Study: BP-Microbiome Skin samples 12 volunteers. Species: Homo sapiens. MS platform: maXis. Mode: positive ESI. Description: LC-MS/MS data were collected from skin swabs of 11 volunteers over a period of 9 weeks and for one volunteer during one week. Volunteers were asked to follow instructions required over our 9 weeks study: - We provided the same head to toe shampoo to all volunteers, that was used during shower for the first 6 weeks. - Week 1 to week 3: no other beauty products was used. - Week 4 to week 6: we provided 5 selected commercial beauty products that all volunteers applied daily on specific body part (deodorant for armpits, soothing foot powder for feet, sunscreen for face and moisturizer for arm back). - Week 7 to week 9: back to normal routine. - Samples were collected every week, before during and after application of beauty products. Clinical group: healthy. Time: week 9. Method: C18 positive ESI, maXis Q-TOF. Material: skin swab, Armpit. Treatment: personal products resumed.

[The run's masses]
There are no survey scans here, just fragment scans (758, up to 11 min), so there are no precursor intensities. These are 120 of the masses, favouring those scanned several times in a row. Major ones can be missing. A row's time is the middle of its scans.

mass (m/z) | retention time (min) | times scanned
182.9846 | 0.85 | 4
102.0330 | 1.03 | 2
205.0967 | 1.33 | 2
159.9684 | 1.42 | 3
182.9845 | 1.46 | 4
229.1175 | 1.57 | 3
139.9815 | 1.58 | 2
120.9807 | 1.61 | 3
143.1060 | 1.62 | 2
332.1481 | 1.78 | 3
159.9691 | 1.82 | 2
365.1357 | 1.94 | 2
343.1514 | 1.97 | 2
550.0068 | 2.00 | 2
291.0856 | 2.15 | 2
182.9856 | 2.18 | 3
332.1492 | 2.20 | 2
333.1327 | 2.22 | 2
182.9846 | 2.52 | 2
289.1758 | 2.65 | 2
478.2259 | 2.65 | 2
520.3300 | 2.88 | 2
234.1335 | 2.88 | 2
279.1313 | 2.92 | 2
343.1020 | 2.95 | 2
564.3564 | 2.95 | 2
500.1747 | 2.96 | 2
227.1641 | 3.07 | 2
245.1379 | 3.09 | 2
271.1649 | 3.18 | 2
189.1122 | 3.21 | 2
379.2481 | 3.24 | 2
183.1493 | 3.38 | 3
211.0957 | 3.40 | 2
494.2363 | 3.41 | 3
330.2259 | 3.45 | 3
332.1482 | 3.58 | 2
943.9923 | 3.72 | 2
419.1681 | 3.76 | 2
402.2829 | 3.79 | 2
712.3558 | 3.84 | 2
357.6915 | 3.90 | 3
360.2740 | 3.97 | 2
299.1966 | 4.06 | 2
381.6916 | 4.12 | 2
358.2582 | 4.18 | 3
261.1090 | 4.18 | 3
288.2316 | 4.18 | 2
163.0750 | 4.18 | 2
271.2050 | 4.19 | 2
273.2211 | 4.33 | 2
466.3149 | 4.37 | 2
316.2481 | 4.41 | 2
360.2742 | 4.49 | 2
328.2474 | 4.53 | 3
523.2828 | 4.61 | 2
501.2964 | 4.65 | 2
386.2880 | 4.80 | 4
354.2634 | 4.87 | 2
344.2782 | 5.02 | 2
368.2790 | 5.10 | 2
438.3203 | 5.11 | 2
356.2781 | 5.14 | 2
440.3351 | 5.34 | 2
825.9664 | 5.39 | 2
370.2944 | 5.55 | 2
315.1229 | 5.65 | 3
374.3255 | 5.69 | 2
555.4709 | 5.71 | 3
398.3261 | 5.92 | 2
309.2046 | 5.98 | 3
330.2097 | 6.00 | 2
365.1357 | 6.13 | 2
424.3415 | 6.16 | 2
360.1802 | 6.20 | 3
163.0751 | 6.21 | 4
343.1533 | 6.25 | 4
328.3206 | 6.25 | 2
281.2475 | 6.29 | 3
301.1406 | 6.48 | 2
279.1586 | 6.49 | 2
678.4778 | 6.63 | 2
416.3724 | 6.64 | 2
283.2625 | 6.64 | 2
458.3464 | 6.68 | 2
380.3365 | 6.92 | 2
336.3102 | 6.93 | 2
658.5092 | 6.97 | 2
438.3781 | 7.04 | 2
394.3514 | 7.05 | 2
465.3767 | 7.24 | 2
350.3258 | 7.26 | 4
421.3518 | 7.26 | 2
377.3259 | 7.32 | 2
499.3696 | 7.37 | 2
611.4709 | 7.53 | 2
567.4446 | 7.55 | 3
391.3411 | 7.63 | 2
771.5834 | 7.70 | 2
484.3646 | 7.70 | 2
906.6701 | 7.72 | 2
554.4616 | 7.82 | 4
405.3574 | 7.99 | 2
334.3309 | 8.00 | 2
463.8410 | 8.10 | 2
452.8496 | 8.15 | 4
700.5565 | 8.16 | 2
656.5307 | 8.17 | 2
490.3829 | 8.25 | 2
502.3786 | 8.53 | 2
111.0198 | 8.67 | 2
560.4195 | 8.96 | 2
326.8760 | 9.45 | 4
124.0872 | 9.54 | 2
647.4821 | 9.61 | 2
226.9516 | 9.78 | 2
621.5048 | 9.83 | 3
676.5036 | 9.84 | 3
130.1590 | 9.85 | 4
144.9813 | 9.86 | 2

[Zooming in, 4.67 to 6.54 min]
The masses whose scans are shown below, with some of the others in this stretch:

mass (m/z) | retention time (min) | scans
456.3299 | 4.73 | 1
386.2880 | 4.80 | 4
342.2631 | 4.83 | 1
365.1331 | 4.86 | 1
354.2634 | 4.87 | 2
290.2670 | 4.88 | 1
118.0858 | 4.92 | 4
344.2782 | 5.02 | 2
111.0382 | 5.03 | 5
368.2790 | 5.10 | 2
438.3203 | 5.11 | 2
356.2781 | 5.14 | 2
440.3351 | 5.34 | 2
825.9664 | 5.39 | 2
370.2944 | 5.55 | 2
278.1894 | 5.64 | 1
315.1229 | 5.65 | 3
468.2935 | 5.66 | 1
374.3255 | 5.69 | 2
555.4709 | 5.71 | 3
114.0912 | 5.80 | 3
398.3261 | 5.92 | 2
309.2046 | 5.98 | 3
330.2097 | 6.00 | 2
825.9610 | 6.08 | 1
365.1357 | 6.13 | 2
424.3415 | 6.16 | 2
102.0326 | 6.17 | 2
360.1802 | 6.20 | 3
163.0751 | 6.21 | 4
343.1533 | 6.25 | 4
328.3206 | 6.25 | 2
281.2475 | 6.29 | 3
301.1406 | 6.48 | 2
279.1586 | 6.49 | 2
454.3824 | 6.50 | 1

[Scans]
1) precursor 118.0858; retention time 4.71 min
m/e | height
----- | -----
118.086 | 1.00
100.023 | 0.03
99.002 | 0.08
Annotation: Ion formula probably C5H12NO2+.

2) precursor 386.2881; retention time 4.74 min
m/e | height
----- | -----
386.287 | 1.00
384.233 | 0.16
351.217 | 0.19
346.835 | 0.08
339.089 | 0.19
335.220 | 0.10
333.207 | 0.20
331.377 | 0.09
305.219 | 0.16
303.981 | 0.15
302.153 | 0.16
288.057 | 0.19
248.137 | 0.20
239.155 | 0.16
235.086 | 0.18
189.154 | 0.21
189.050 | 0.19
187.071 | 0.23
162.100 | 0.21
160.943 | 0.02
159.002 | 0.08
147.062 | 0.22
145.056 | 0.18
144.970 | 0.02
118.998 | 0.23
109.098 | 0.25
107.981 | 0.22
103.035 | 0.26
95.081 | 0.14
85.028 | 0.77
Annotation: Ion formula probably C21H40NO5+. This scan alone may not settle the call. Some main peaks are unassigned, so the spectrum may be mixed.

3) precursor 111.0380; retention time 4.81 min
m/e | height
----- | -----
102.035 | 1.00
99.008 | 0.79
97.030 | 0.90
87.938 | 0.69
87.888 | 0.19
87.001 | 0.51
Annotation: Unknown.

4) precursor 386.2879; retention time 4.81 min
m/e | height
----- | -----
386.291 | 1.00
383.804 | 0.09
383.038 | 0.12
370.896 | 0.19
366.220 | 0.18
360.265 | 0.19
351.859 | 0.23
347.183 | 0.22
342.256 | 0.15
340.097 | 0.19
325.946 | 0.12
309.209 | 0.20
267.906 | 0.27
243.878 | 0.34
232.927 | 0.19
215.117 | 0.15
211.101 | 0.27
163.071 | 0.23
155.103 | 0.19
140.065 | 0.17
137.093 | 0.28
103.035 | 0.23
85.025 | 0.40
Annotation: Ion formula probably C21H40NO5+. This scan alone may not settle the call. Some main peaks are unassigned, so the spectrum may be mixed.

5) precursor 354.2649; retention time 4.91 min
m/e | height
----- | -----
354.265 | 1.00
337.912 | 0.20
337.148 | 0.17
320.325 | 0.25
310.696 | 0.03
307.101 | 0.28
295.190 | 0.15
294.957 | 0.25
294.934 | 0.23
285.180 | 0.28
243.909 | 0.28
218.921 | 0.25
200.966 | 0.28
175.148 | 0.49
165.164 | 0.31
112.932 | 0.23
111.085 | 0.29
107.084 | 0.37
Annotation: Ion formula probably C20H36NO4+. Some main peaks are unassigned, so the spectrum may be mixed.

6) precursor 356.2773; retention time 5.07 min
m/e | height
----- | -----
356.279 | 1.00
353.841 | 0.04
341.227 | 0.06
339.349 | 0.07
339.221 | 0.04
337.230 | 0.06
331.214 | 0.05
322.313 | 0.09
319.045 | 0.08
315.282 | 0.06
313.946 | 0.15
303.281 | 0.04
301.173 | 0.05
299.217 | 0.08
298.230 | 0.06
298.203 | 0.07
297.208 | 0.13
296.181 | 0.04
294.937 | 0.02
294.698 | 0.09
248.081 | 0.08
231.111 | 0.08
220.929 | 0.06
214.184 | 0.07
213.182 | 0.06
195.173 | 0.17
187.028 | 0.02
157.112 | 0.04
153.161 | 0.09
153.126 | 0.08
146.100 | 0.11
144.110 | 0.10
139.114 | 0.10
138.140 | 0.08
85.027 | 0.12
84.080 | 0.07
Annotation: Ion formula probably C20H38NO4+. This scan alone may not settle the call.

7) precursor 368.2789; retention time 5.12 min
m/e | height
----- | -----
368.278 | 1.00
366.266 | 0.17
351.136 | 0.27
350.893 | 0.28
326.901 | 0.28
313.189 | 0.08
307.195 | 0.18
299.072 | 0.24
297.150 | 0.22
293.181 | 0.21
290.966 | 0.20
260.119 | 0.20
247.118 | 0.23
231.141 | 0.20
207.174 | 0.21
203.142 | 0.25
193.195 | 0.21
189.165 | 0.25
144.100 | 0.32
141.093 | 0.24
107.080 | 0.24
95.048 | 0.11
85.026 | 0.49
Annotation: Ion formula probably C21H38NO4+. Some main peaks are unassigned, so the spectrum may be mixed.

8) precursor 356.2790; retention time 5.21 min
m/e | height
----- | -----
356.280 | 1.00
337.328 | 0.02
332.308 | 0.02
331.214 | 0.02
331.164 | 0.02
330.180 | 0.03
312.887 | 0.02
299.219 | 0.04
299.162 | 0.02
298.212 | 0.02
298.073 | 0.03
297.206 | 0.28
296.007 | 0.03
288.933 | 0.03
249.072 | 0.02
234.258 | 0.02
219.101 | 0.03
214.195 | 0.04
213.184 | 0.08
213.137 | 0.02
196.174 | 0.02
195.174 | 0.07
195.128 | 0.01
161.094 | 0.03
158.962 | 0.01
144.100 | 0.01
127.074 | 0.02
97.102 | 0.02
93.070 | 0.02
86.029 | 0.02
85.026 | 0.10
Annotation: Ion formula probably C20H38NO4+. This scan alone may not settle the call. (p = 0.87).
Annotated peaks:
  93.070 = C7H9+
  97.102 = C7H13+
  127.074 = C7H11O2+
  195.174 = C13H23O+
  213.184 = C13H25O2+
  297.206 = C17H29O4+ (C3H9N lost)
  299.219 = C17H31O4+ (C3H7N lost)
  356.280 = precursor

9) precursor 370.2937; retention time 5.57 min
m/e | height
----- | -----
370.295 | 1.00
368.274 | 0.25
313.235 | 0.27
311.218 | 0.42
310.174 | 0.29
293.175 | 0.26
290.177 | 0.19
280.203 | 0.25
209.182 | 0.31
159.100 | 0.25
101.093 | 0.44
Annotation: Ion formula probably C21H40NO4+. This scan alone may not settle the call. Some main peaks are unassigned, so the spectrum may be mixed.

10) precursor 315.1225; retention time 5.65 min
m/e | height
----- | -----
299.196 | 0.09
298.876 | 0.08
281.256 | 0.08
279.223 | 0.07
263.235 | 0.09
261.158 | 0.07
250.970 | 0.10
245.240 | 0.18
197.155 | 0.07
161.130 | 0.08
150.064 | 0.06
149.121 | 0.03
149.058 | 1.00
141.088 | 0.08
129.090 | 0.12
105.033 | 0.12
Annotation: Tentatively Diethylene glycol dibenzoate, O=C(OCCOCCOC(=O)c1ccccc1)c1ccccc1 (C18H18O5, [M+H]+). (p = 0.56).
Annotated peaks:
  105.033 = C7H5O+
  129.090 = C7H13O2+
  149.058 = C9H9O2+
Ranked candidates for C18H18O5 [M+H]+:
  0.56 Diethylene glycol dibenzoate, O=C(OCCOCCOC(=O)c1ccccc1)c1ccccc1
  0.44 something else

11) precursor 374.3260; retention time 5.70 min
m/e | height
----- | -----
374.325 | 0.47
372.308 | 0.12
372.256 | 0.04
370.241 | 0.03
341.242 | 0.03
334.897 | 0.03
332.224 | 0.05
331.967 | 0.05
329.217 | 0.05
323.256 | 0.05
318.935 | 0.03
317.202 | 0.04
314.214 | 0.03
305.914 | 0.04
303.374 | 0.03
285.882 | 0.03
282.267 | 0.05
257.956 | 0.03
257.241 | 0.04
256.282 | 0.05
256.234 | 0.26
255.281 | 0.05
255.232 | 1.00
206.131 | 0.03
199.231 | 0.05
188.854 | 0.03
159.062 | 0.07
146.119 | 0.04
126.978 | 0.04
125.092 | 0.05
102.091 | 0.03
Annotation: Ion formula probably C21H44NO4+. (p = 0.63).
Annotated peaks:
  255.232 = C16H31O2+
  374.325 = precursor

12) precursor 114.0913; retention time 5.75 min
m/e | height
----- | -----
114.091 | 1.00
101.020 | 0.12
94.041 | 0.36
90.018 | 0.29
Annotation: Ion formula C6H12NO+; adduct and structure open.

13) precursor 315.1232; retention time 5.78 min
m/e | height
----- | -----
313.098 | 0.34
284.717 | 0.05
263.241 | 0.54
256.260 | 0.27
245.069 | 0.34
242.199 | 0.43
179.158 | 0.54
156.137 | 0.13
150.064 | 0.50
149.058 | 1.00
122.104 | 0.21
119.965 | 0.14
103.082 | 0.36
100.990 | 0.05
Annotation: Ion formula C18H19O5+; adduct and structure open. This scan alone may not settle the call. Some main peaks are unassigned, so the spectrum may be mixed.

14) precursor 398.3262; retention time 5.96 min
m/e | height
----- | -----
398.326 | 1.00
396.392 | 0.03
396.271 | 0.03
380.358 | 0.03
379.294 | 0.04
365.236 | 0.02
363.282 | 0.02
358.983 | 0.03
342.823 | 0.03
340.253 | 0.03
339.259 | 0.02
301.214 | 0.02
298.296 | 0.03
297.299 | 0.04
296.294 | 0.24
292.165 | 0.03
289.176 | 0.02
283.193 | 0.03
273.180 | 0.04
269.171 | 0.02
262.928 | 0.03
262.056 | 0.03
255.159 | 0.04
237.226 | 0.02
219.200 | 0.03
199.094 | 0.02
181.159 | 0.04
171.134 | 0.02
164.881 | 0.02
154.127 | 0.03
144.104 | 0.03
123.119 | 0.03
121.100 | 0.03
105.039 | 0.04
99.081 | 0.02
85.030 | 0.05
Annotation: Ion formula probably C23H44NO4+.

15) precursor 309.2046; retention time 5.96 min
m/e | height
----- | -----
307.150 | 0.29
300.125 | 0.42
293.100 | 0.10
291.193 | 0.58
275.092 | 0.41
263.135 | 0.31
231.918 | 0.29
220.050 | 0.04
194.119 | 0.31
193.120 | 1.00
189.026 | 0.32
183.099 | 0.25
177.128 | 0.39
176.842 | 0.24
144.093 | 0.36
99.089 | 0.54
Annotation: Ion formula probably C18H29O4+. This scan alone may not settle the call. Some main peaks are unassigned, so the spectrum may be mixed.

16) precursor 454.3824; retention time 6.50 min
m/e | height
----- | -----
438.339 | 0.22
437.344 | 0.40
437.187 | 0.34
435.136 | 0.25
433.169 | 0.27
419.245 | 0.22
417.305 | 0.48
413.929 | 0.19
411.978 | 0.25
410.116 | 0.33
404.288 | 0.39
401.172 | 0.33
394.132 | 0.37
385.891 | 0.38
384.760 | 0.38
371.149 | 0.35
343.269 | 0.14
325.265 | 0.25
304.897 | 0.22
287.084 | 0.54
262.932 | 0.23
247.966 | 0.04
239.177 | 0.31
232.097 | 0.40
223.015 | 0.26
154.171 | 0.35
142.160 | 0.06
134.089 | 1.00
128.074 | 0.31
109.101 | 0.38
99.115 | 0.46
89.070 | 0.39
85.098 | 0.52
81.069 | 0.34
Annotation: Fragments with one fitting formula: 142.160 C9H20N+, 109.101 C8H13+, 89.070 C3H9N2O+.

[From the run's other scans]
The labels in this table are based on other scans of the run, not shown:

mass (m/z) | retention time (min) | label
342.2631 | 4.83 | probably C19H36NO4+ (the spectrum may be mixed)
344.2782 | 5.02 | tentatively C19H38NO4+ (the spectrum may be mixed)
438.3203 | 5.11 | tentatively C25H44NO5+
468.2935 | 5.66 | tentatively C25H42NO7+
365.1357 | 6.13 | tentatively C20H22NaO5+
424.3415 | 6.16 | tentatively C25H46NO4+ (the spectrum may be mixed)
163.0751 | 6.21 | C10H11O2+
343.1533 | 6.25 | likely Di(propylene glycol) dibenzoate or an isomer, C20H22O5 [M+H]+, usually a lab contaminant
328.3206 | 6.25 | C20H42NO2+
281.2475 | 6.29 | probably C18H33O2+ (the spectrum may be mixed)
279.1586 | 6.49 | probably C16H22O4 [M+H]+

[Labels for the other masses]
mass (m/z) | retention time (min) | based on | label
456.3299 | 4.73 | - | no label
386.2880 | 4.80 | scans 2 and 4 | tentatively C21H40NO5+ (the spectrum may be mixed)
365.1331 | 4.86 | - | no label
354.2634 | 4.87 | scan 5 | tentatively C20H36NO4+ (the spectrum may be mixed)
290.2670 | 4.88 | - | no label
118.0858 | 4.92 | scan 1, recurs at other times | tentatively C5H12NO2+ (perhaps background, or a peak's tail)
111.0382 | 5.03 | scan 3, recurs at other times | no label (perhaps background, or a peak's tail)
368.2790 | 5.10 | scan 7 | tentatively C21H38NO4+ (the spectrum may be mixed)
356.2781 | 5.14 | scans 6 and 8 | tentatively C20H38NO4+
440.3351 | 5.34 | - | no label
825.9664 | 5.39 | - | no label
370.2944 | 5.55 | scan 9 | tentatively C21H40NO4+ (the spectrum may be mixed)
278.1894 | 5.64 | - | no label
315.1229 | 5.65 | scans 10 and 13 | tentatively Diethylene glycol dibenzoate, C18H18O5 [M+H]+, usually a lab contaminant
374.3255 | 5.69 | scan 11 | tentatively C21H44NO4+
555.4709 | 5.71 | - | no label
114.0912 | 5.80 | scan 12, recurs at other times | probably C6H12NO+ (perhaps background, or a peak's tail)
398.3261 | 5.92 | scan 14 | tentatively C23H44NO4+
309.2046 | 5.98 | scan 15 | tentatively C18H29O4+ (the spectrum may be mixed)
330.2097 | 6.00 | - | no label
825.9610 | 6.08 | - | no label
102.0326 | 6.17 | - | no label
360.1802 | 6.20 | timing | probably [M+NH4]+ of the molecule that gives 343.1533 (likely Di(propylene glycol) dibenzoate or an isomer), usually a lab contaminant
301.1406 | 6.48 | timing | probably [M+Na]+ of the molecule that gives 279.1586 (C16H22O4)
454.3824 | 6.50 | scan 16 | no label

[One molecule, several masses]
- At 6.25 min, 2 masses probably come from one molecule, likely Di(propylene glycol) dibenzoate or an isomer (C20H22O5), usually a lab contaminant: 343.1533 [M+H]+ and 360.1802 [M+NH4]+.
- At 6.49 min, 2 masses probably come from one molecule, C16H22O4: 279.1586 [M+H]+ and 301.1406 [M+Na]+.